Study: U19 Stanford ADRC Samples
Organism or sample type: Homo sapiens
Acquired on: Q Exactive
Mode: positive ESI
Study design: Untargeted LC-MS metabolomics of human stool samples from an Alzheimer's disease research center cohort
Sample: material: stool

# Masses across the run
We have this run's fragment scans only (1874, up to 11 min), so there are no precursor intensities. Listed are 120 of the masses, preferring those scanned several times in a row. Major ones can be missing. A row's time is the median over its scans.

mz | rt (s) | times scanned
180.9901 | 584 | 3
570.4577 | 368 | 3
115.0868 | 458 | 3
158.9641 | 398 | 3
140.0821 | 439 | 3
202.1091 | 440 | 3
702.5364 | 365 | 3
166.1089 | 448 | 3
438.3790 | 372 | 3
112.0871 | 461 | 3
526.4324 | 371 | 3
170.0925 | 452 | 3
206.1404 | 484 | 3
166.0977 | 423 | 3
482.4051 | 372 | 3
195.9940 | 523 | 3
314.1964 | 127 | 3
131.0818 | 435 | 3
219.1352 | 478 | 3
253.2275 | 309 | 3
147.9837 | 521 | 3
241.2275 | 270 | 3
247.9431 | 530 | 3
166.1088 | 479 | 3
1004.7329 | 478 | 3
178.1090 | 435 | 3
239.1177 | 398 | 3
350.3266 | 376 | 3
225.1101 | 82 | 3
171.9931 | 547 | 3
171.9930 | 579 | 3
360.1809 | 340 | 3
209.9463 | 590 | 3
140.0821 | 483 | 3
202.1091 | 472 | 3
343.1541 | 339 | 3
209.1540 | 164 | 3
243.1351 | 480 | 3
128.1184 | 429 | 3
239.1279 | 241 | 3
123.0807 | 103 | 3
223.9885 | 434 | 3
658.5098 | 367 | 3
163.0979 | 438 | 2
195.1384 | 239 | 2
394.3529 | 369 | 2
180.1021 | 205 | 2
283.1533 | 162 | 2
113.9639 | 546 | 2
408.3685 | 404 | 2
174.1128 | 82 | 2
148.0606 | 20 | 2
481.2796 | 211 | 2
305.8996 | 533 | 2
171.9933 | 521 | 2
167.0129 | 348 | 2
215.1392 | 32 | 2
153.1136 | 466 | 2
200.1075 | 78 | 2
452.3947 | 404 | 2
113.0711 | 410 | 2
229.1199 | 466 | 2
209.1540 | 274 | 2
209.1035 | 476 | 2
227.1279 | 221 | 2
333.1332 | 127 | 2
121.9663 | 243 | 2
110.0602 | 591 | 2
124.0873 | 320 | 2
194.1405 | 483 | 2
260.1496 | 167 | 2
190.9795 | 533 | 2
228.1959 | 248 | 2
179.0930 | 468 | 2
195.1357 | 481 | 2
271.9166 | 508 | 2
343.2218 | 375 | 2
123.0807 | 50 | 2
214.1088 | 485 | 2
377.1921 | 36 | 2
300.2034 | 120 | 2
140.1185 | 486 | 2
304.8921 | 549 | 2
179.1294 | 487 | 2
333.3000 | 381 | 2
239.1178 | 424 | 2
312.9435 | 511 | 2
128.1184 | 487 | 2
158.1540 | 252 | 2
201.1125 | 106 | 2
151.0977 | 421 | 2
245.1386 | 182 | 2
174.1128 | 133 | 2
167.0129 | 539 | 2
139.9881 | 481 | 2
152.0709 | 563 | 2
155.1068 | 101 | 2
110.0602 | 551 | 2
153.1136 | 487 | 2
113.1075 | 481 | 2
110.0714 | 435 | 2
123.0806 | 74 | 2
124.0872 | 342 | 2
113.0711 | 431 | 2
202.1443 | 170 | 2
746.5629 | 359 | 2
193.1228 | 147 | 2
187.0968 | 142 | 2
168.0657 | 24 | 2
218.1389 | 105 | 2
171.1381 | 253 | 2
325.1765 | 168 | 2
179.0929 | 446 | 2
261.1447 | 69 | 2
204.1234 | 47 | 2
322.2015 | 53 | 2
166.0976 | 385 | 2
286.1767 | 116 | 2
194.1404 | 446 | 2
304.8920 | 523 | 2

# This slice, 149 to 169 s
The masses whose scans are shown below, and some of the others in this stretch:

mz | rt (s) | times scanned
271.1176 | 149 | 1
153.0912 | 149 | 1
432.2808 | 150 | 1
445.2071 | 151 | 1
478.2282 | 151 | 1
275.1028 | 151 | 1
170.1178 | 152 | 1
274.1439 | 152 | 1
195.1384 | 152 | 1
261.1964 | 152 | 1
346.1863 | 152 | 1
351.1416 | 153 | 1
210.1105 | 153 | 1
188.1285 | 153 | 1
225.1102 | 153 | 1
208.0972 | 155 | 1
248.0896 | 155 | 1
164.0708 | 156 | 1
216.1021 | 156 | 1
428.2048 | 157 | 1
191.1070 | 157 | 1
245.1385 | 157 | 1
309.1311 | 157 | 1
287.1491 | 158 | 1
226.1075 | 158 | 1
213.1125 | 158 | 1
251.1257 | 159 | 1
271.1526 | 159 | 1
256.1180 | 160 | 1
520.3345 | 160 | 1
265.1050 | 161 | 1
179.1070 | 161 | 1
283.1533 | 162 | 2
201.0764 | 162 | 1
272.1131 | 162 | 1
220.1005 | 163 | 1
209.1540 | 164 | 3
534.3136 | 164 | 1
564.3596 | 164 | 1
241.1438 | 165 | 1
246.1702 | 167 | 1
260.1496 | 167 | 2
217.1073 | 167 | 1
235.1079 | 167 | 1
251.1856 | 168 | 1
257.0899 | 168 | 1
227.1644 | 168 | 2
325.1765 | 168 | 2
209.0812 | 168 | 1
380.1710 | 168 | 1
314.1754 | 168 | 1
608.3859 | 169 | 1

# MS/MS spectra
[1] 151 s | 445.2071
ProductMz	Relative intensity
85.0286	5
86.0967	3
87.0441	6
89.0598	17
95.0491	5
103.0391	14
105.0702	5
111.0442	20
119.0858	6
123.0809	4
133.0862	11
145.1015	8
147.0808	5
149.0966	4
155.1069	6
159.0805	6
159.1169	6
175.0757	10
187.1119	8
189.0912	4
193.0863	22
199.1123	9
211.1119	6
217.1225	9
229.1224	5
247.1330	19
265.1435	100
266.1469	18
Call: Level 3: C21H32O10 | [M+H]+ | CC(C=CC1(O)C2(C)COC1(C)CC(OC1OC(CO)C(O)C(O)C1O)C2)=CC(=O)O or isomer.
Annotated peaks:
- 265.1435 = C15H21O4+
- 247.1330 = C15H19O3+
- 229.1224 = C15H17O2+
- 217.1225 = C14H17O2+
- 211.1119 = C15H15O+
- 199.1123 = C14H15O+
- 193.0863 = C11H13O3+
- 189.0912 = C12H13O2+
- 187.1119 = C13H15O+
- 175.0757 = C11H11O2+
- 159.1169 = C12H15+
- 159.0805 = C11H11O+
- 149.0966 = C10H13O+
- 147.0808 = C10H11O+
- 145.1015 = C11H13+
- 123.0809 = C8H11O+
- 119.0858 = C9H11+
- 111.0442 = C6H7O2+
- 105.0702 = C8H9+
- 95.0491 = C6H7O+
- 85.0286 = C4H5O2+

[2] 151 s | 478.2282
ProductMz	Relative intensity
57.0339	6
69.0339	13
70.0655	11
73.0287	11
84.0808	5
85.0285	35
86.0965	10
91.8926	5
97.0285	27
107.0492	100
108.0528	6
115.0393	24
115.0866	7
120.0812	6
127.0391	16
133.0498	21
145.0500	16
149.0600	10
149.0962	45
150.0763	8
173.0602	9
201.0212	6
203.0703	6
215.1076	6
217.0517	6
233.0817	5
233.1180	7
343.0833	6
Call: Ion formula C21H36NO11+; adduct and structure open. Likely class: Fatty Acyls.
Annotated peaks:
- 233.1180 = C14H17O3+
- 233.0817 = C13H13O4+
- 215.1076 = C14H15O2+
- 203.0703 = C12H11O3+
- 173.0602 = C11H9O2+
- 150.0763 = C5H12NO4+
- 149.0962 = C10H13O+
- 149.0600 = C9H9O2+
- 145.0500 = C6H9O4+
- 133.0498 = C5H9O4+
- 127.0391 = C6H7O3+
- 115.0393 = C5H7O3+
- 107.0492 = C7H7O+
- 97.0285 = C5H5O2+
- 85.0285 = C4H5O2+
- 73.0287 = C3H5O2+
- 69.0339 = C4H5O+
- 57.0339 = C3H5O+

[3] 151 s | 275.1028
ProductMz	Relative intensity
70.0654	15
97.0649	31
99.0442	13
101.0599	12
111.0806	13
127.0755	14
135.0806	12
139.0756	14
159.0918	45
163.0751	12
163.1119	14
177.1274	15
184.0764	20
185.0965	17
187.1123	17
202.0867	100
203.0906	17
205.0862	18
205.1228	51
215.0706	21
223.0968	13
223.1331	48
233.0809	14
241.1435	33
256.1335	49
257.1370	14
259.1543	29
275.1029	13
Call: Likely formula C14H14N2O4 ([M+H]+, ion C14H15N2O4+).
Annotated peaks:
- 275.1029 = precursor
- 233.0809 = C13H13O4+
- 215.0706 = C13H11O3+
- 205.0862 = C12H13O3+
- 202.0867 = C12H12NO2+
- 187.1123 = C13H15O+
- 185.0965 = C13H13O+
- 184.0764 = C12H10NO+
- 163.1119 = C11H15O+
- 163.0751 = C10H11O2+
- 159.0918 = C10H11N2+
- 139.0756 = C8H11O2+
- 135.0806 = C9H11O+
- 127.0755 = C7H11O2+
- 111.0806 = C7H11O+
- 101.0599 = C5H9O2+
- 99.0442 = C5H7O2+
- 97.0649 = C6H9O+
- 70.0654 = C4H8N+

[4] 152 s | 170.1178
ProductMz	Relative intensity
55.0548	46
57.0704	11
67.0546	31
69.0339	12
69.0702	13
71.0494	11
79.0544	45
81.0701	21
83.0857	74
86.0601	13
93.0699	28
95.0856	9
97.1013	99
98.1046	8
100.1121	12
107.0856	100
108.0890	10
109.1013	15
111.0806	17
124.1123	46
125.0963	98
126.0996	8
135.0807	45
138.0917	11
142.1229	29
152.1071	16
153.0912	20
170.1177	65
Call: Ion formula C9H16NO2+; adduct and structure open.
Annotated peaks:
- 170.1177 = precursor
- 153.0912 = C9H13O2+
- 152.1071 = C9H14NO+
- 142.1229 = C8H16NO+
- 138.0917 = C8H12NO+
- 135.0807 = C9H11O+
- 125.0963 = C8H13O+
- 124.1123 = C8H14N+
- 111.0806 = C7H11O+
- 109.1013 = C8H13+
- 107.0856 = C8H11+
- 100.1121 = C6H14N+
- 97.1013 = C7H13+
- 95.0856 = C7H11+
- 93.0699 = C7H9+
- 86.0601 = C4H8NO+
- 83.0857 = C6H11+
- 81.0701 = C6H9+
- 79.0544 = C6H7+
- 71.0494 = C4H7O+
- 69.0702 = C5H9+
- 69.0339 = C4H5O+
- 67.0546 = C5H7+
- 57.0704 = C4H9+
- 55.0548 = C4H7+

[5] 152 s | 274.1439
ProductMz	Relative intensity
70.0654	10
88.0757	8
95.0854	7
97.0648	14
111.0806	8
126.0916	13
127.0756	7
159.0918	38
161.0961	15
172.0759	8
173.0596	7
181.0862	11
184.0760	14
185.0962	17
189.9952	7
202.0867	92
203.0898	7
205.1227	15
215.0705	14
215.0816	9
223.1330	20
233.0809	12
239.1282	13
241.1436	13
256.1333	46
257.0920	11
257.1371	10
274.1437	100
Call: Ion formula C16H20NO3+; adduct and structure open.
Annotated peaks:
- 274.1437 = precursor
- 256.1333 = C16H18NO2+
- 215.0705 = C13H11O3+
- 205.1227 = C13H17O2+
- 202.0867 = C12H12NO2+
- 185.0962 = C13H13O+
- 184.0760 = C12H10NO+
- 181.0862 = C10H13O3+
- 173.0596 = C11H9O2+
- 172.0759 = C11H10NO+
- 161.0961 = C11H13O+
- 127.0756 = C7H11O2+
- 126.0916 = C7H12NO+
- 111.0806 = C7H11O+
- 97.0648 = C6H9O+
- 95.0854 = C7H11+
- 88.0757 = C4H10NO+
- 70.0654 = C4H8N+

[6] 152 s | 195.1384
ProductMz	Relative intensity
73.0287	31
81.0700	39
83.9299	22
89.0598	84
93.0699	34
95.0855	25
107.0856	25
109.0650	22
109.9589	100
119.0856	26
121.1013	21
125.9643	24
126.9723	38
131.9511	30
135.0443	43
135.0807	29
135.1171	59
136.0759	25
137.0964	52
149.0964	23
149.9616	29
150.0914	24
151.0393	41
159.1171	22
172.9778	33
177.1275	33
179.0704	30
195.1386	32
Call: Ion formula C12H19O2+; adduct and structure open.
Annotated peaks:
- 195.1386 = precursor
- 177.1275 = C12H17O+
- 159.1171 = C12H15+
- 149.0964 = C10H13O+
- 137.0964 = C9H13O+
- 135.1171 = C10H15+
- 135.0807 = C9H11O+
- 121.1013 = C9H13+
- 119.0856 = C9H11+
- 109.0650 = C7H9O+
- 107.0856 = C8H11+
- 95.0855 = C7H11+
- 93.0699 = C7H9+
- 81.0700 = C6H9+
- 73.0287 = C3H5O2+

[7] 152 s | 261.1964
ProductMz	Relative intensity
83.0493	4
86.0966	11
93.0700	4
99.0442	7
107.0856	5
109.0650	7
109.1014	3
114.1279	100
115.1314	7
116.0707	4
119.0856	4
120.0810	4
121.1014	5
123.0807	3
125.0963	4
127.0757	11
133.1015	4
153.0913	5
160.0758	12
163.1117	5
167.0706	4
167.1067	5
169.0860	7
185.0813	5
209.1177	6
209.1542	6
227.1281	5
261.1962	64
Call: Tentatively Ropinirole, CCCN(CCC)CCc1cccc2c1CC(=O)N2 (C16H24N2O, [M+H]+). Likely class: Indoles and derivatives.
Annotated peaks:
- 261.1962 = precursor
- 163.1117 = C11H15O+
- 160.0758 = C10H10NO+
- 121.1014 = C9H13+
- 120.0810 = C8H10N+
- 114.1279 = C7H16N+
- 109.0650 = C7H9O+
- 107.0856 = C8H11+
- 86.0966 = C5H12N+
- 83.0493 = C5H7O+
Chance of each structure for C16H24N2O [M+H]+:
- Ropinirole, CCCN(CCC)CCc1cccc2c1CC(=O)N2, p=0.68
- 4-HO-DPT, CCCN(CCC)CCc1c[nH]c2cccc(O)c12, p=0.06
- none of these, p=0.26

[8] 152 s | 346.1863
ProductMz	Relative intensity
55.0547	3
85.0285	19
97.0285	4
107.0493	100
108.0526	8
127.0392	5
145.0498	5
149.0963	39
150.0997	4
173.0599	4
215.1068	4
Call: Likely Rhododendrin, CC(CCc1ccc(O)cc1)OC1OC(CO)C(O)C(O)C1O or a close isomer (C16H24O7, [M+NH4]+). Likely class: Fatty Acyls.
Annotated peaks:
- 173.0599 = C11H9O2+
- 149.0963 = C10H13O+
- 145.0498 = C6H9O4+
- 127.0392 = C6H7O3+
- 107.0493 = C7H7O+
- 85.0285 = C4H5O2+

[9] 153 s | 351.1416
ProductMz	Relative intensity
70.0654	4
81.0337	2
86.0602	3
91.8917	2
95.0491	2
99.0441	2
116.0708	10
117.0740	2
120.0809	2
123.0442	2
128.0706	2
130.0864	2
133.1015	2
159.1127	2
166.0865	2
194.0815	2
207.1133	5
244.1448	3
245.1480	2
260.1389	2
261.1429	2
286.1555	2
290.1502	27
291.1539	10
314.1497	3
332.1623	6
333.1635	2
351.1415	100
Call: Elutes with scan 8, and together they fit one molecule, C16H24O7, as [M+NH4]+ there and [M+Na]+ here. Going by this scan only: Low-mass fragments fit 159.1127 C7H15N2O2+, 133.1015 C10H13+, 130.0864 C6H12NO2+, 128.0706 C6H10NO2+, 123.0442 C7H7O2+, 120.0809 C8H10N+, 116.0708 C5H10NO2+, 99.0441 C5H7O2+, 95.0491 C6H7O+, 86.0602 C4H8NO+, 81.0337 C5H5O+, 70.0654 C4H8N+.

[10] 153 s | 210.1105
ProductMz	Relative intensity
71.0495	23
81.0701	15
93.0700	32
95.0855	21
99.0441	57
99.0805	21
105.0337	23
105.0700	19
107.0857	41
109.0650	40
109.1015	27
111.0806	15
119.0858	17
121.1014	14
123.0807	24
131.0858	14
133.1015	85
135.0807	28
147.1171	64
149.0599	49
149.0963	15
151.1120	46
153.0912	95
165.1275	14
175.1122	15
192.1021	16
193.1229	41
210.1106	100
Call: Ion formula C9H17NNaO3+; adduct and structure open. This ion alone may not settle the call.
Annotated peaks:
- 210.1106 = precursor
- 153.0912 = C9H13O2+
- 135.0807 = C9H11O+
- 123.0807 = C8H11O+
- 121.1014 = C9H13+
- 119.0858 = C9H11+
- 111.0806 = C7H11O+
- 109.1015 = C8H13+
- 109.0650 = C7H9O+
- 107.0857 = C8H11+
- 105.0700 = C8H9+
- 105.0337 = C7H5O+
- 99.0805 = C6H11O+
- 99.0441 = C5H7O2+
- 95.0855 = C7H11+
- 93.0700 = C7H9+
- 81.0701 = C6H9+
- 71.0495 = C4H7O+

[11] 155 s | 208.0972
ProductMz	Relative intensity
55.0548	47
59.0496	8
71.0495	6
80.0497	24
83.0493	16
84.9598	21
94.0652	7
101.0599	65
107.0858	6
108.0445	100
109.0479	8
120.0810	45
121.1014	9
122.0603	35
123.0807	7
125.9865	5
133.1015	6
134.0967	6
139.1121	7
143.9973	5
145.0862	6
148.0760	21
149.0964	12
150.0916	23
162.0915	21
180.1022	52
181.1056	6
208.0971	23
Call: Ion formula C11H14NO3+; adduct and structure open.
Annotated peaks:
- 208.0971 = precursor
- 180.1022 = C10H14NO2+
- 162.0915 = C10H12NO+
- 150.0916 = C9H12NO+
- 149.0964 = C10H13O+
- 148.0760 = C9H10NO+
- 134.0967 = C9H12N+
- 133.1015 = C10H13+
- 123.0807 = C8H11O+
- 122.0603 = C7H8NO+
- 121.1014 = C9H13+
- 120.0810 = C8H10N+
- 108.0445 = C6H6NO+
- 107.0858 = C8H11+
- 101.0599 = C5H9O2+
- 94.0652 = C6H8N+
- 83.0493 = C5H7O+
- 80.0497 = C5H6N+
- 71.0495 = C4H7O+
- 59.0496 = C3H7O+
- 55.0548 = C4H7+

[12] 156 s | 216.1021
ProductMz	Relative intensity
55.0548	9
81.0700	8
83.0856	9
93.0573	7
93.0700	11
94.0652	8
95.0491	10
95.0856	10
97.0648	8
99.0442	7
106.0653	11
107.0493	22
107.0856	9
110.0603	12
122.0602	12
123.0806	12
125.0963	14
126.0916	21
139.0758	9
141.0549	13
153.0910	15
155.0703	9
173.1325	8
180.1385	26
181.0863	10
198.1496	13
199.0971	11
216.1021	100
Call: Best ion formula, uncertain: C13H14NO2+.

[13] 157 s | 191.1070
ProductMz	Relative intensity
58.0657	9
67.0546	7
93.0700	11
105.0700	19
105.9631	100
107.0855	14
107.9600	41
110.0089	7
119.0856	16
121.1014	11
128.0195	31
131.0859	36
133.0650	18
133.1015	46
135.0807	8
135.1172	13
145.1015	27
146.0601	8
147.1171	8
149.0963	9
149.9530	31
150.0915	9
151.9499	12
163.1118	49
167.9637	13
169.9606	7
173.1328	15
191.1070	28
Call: Ion formula C12H15O2+; adduct and structure open.
Annotated peaks:
- 191.1070 = precursor
- 163.1118 = C11H15O+
- 149.0963 = C10H13O+
- 147.1171 = C11H15+
- 145.1015 = C11H13+
- 135.1172 = C10H15+
- 135.0807 = C9H11O+
- 133.1015 = C10H13+
- 133.0650 = C9H9O+
- 131.0859 = C10H11+
- 121.1014 = C9H13+
- 119.0856 = C9H11+
- 107.0855 = C8H11+
- 105.0700 = C8H9+
- 93.0700 = C7H9+
- 67.0546 = C5H7+

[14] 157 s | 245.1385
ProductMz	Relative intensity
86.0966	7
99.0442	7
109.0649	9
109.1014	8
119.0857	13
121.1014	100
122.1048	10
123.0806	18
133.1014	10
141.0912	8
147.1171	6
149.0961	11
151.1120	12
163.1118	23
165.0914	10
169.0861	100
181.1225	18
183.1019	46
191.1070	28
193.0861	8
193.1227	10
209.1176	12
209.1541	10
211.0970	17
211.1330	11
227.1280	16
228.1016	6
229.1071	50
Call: Likely formula C12H20O5 ([M+H]+, ion C12H21O5+).
Annotated peaks:
- 229.1071 = C11H17O5+
- 227.1280 = C12H19O4+
- 211.0970 = C11H15O4+
- 209.1176 = C12H17O3+
- 193.0861 = C11H13O3+
- 191.1070 = C12H15O2+
- 183.1019 = C10H15O3+
- 181.1225 = C11H17O2+
- 169.0861 = C9H13O3+
- 165.0914 = C10H13O2+
- 163.1118 = C11H15O+
- 151.1120 = C10H15O+
- 149.0961 = C10H13O+
- 147.1171 = C11H15+
- 141.0912 = C8H13O2+
- 133.1014 = C10H13+
- 123.0806 = C8H11O+
- 121.1014 = C9H13+
- 119.0857 = C9H11+
- 109.1014 = C8H13+
- 109.0649 = C7H9O+
- 99.0442 = C5H7O2+

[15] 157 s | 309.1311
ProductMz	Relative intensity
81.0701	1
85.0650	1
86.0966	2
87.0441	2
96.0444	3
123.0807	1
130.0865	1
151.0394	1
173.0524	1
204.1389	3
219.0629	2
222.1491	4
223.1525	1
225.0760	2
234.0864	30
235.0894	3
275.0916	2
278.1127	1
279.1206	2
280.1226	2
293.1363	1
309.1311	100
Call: Likely formula C14H22O6 ([M+Na]+, ion C14H22NaO6+). Likely class: Benzene and substituted derivatives.
Annotated peaks:
- 309.1311 = precursor
- 279.1206 = C13H20NaO5+
- 234.0864 = C11H15NaO4+•
- 225.0760 = C11H13O5+
- 219.0629 = C10H12NaO4+
- 87.0441 = C4H7O2+
Chance of each structure for C14H22O6 [M+Na]+:
- COc1cc(CCCO)cc(OC)c1OC(CO)CO, p=0.31
- none of these, p=0.69

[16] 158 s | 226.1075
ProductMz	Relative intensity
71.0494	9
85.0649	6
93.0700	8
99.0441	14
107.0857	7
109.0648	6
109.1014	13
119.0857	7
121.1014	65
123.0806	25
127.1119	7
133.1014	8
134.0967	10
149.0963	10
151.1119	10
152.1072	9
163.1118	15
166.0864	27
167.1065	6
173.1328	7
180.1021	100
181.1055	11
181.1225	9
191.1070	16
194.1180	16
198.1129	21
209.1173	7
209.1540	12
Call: Likely formula C11H15NO4 ([M+H]+, ion C11H16NO4+).
Annotated peaks:
- 198.1129 = C10H16NO3+
- 180.1021 = C10H14NO2+
- 167.1065 = C10H15O2+
- 166.0864 = C9H12NO2+
- 152.1072 = C9H14NO+
- 151.1119 = C10H15O+
- 149.0963 = C10H13O+
- 134.0967 = C9H12N+
- 133.1014 = C10H13+
- 127.1119 = C8H15O+
- 123.0806 = C8H11O+
- 121.1014 = C9H13+
- 119.0857 = C9H11+
- 109.1014 = C8H13+
- 109.0648 = C7H9O+
- 107.0857 = C8H11+
- 99.0441 = C5H7O2+
- 93.0700 = C7H9+
- 85.0649 = C5H9O+
- 71.0494 = C4H7O+

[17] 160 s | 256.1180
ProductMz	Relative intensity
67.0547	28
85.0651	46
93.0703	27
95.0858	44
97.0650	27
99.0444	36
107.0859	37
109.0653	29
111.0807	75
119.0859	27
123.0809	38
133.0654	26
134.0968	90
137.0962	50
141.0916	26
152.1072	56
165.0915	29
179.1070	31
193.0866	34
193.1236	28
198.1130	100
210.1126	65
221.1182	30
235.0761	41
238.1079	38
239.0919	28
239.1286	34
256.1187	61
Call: Likely formula C12H17NO5 ([M+H]+, ion C12H18NO5+).
Annotated peaks:
- 256.1187 = precursor
- 239.0919 = C12H15O5+
- 238.1079 = C12H16NO4+
- 210.1126 = C11H16NO3+
- 198.1130 = C10H16NO3+
- 193.0866 = C11H13O3+
- 179.1070 = C11H15O2+
- 165.0915 = C10H13O2+
- 152.1072 = C9H14NO+
- 141.0916 = C8H13O2+
- 137.0962 = C9H13O+
- 134.0968 = C9H12N+
- 133.0654 = C9H9O+
- 123.0809 = C8H11O+
- 119.0859 = C9H11+
- 111.0807 = C7H11O+
- 109.0653 = C7H9O+
- 107.0859 = C8H11+
- 99.0444 = C5H7O2+
- 97.0650 = C6H9O+
- 95.0858 = C7H11+
- 93.0703 = C7H9+
- 85.0651 = C5H9O+
- 67.0547 = C5H7+

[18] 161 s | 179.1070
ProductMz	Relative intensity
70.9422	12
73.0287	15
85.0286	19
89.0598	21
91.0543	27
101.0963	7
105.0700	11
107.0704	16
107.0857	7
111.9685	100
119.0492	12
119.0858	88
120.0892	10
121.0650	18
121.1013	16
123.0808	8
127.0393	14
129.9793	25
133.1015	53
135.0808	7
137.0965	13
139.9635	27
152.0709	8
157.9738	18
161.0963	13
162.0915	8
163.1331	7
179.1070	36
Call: Likely formula C11H14O2 ([M+H]+, ion C11H15O2+).
Annotated peaks:
- 179.1070 = precursor
- 161.0963 = C11H13O+
- 137.0965 = C9H13O+
- 135.0808 = C9H11O+
- 133.1015 = C10H13+
- 123.0808 = C8H11O+
- 121.1013 = C9H13+
- 121.0650 = C8H9O+
- 119.0858 = C9H11+
- 119.0492 = C8H7O+
- 107.0857 = C8H11+
- 105.0700 = C8H9+
- 91.0543 = C7H7+
- 85.0286 = C4H5O2+
- 73.0287 = C3H5O2+

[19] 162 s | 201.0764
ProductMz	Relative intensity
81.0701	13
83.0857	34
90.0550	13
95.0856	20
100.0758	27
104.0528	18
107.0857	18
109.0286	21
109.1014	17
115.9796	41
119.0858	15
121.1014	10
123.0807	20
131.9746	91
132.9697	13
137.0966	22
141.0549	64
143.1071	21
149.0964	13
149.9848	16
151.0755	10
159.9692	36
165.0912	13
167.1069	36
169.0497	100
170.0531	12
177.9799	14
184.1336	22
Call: Best ion formula, uncertain: C9H13O5+.

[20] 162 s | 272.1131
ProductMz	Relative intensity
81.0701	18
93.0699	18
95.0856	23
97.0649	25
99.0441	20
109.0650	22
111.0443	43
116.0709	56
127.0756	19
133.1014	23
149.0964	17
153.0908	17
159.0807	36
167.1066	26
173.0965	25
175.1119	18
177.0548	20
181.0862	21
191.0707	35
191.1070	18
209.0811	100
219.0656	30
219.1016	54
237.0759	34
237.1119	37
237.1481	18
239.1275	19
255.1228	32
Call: Ion formula C12H18NO6+; adduct and structure open.
Annotated peaks:
- 237.0759 = C12H13O5+
- 219.0656 = C12H11O4+
- 209.0811 = C11H13O4+
- 191.0707 = C11H11O3+
- 181.0862 = C10H13O3+
- 177.0548 = C10H9O3+
- 167.1066 = C10H15O2+
- 159.0807 = C11H11O+
- 153.0908 = C9H13O2+
- 149.0964 = C10H13O+
- 133.1014 = C10H13+
- 127.0756 = C7H11O2+
- 111.0443 = C6H7O2+
- 109.0650 = C7H9O+
- 99.0441 = C5H7O2+
- 97.0649 = C6H9O+
- 95.0856 = C7H11+
- 93.0699 = C7H9+
- 81.0701 = C6H9+

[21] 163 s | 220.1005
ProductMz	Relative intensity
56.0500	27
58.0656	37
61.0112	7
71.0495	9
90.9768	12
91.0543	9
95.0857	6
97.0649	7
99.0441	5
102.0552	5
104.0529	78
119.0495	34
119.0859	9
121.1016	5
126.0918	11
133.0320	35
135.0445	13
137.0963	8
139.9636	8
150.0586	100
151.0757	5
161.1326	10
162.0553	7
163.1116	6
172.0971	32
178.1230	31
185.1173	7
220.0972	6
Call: Likely formula C9H17NO3S ([M+H]+, ion C9H18NO3S+). Likely class: Carboxylic acids and derivatives.
Annotated peaks:
- 172.0971 = C8H14NO3+
- 151.0757 = C9H11O2+
- 150.0586 = C5H12NO2S+
- 137.0963 = C9H13O+
- 133.0320 = C5H9O2S+
- 126.0918 = C7H12NO+
- 121.1016 = C9H13+
- 119.0859 = C9H11+
- 119.0495 = C8H7O+
- 104.0529 = C4H10NS+
- 102.0552 = C4H8NO2+
- 99.0441 = C5H7O2+
- 97.0649 = C6H9O+
- 95.0857 = C7H11+
- 91.0543 = C7H7+
- 71.0495 = C4H7O+
- 61.0112 = C2H5S+
- 58.0656 = C3H8N+
- 56.0500 = C3H6N+
Chance of each structure for C9H17NO3S [M+H]+:
- Met-C4:0, CCCC(=O)NC(CCSC)C(=O)O, p=0.10
- none of these, p=0.90

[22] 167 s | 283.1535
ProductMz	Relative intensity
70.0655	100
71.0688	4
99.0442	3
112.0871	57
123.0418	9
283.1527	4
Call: Low-mass fragments fit 112.0871 C5H10N3+, 70.0655 C4H8N+. Commonly read as 70.0655 (proline immonium), though other structures fit.

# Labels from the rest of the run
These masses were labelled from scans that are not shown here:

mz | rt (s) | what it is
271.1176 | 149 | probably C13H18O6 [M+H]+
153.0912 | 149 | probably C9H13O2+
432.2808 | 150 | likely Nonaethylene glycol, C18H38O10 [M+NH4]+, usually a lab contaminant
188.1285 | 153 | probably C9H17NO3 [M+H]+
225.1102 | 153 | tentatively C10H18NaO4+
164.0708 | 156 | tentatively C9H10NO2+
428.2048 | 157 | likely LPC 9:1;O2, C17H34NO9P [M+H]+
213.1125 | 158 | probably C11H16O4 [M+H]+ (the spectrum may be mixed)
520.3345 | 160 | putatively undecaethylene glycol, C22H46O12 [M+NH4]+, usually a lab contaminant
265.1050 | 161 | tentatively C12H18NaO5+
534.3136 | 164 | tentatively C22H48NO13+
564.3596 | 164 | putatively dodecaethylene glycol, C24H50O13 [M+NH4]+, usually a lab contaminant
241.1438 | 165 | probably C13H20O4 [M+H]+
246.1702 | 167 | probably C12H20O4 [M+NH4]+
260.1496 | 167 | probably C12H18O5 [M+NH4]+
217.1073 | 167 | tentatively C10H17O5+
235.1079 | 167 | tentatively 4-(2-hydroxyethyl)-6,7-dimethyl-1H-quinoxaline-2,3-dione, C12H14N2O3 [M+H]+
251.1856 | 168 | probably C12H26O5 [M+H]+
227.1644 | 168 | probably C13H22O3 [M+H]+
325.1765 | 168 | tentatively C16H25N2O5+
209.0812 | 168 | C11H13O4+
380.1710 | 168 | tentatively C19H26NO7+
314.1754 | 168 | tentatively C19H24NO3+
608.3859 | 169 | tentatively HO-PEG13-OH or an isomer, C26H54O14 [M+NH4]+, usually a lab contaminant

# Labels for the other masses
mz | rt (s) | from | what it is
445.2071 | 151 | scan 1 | tentatively CC(C=CC1(O)C2(C)COC1(C)CC(OC1OC(CO)C(O)C(O)C1O)C2)=CC(=O)O or an isomer, C21H32O10 [M+H]+
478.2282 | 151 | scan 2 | C21H36NO11+
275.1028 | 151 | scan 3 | probably C14H14N2O4 [M+H]+
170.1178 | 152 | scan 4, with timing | probably [M+H-H2O]+ of the molecule that gives 188.1285 (C9H17NO3)
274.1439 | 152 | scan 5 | C16H20NO3+
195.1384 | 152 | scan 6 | C12H19O2+
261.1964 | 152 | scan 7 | tentatively Ropinirole, C16H24N2O [M+H]+
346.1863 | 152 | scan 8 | likely Rhododendrin or an isomer, C16H24O7 [M+NH4]+
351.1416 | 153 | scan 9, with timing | probably [M+Na]+ of the molecule that gives 346.1863 (likely Rhododendrin or an isomer)
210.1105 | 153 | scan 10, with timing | probably [M+Na]+ of the molecule that gives 188.1285 (C9H17NO3)
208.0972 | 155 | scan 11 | C11H14NO3+
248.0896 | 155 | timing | probably [M+Na]+ of the molecule that gives 226.1075 (C11H15NO4)
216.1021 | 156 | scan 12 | tentatively C13H14NO2+
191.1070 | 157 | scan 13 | C12H15O2+
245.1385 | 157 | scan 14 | probably C12H20O5 [M+H]+
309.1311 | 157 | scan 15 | probably C14H22O6 [M+Na]+
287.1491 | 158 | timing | probably [M+H]+ of the molecule that gives 309.1311 (C14H22O6)
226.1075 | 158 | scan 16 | probably C11H15NO4 [M+H]+
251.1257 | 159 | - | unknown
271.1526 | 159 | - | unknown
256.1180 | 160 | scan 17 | probably C12H17NO5 [M+H]+
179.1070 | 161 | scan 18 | probably C11H14O2 [M+H]+
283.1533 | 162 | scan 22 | unknown
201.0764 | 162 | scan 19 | tentatively C9H13O5+
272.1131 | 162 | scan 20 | C12H18NO6+
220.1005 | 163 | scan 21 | probably C9H17NO3S [M+H]+
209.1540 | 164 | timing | probably [M+H-H2O]+ of the molecule that gives 227.1644 (C13H22O3)
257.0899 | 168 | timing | probably [M+Na]+ of the molecule that gives 235.1079 (C12H14N2O3)

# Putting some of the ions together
- At 152 s, 2 masses probably come from one molecule, likely Rhododendrin or an isomer (C16H24O7): 346.1863 [M+NH4]+ and 351.1416 [M+Na]+.
- At 153 s, 3 masses probably come from one molecule, C9H17NO3: 188.1285 [M+H]+, 210.1105 [M+Na]+ and 170.1178 [M+H-H2O]+.
- At 157 s, 2 masses probably come from one molecule, C14H22O6: 309.1311 [M+Na]+ and 287.1491 [M+H]+.
- At 158 s, 2 masses probably come from one molecule, C11H15NO4: 226.1075 [M+H]+ and 248.0896 [M+Na]+.
- At 167 s, 2 masses probably come from one molecule, tentatively 4-(2-hydroxyethyl)-6,7-dimethyl-1H-quinoxaline-2,3-dione (C12H14N2O3): 235.1079 [M+H]+ and 257.0899 [M+Na]+.
- At 168 s, 2 masses probably come from one molecule, C13H22O3: 227.1644 [M+H]+ and 209.1540 [M+H-H2O]+.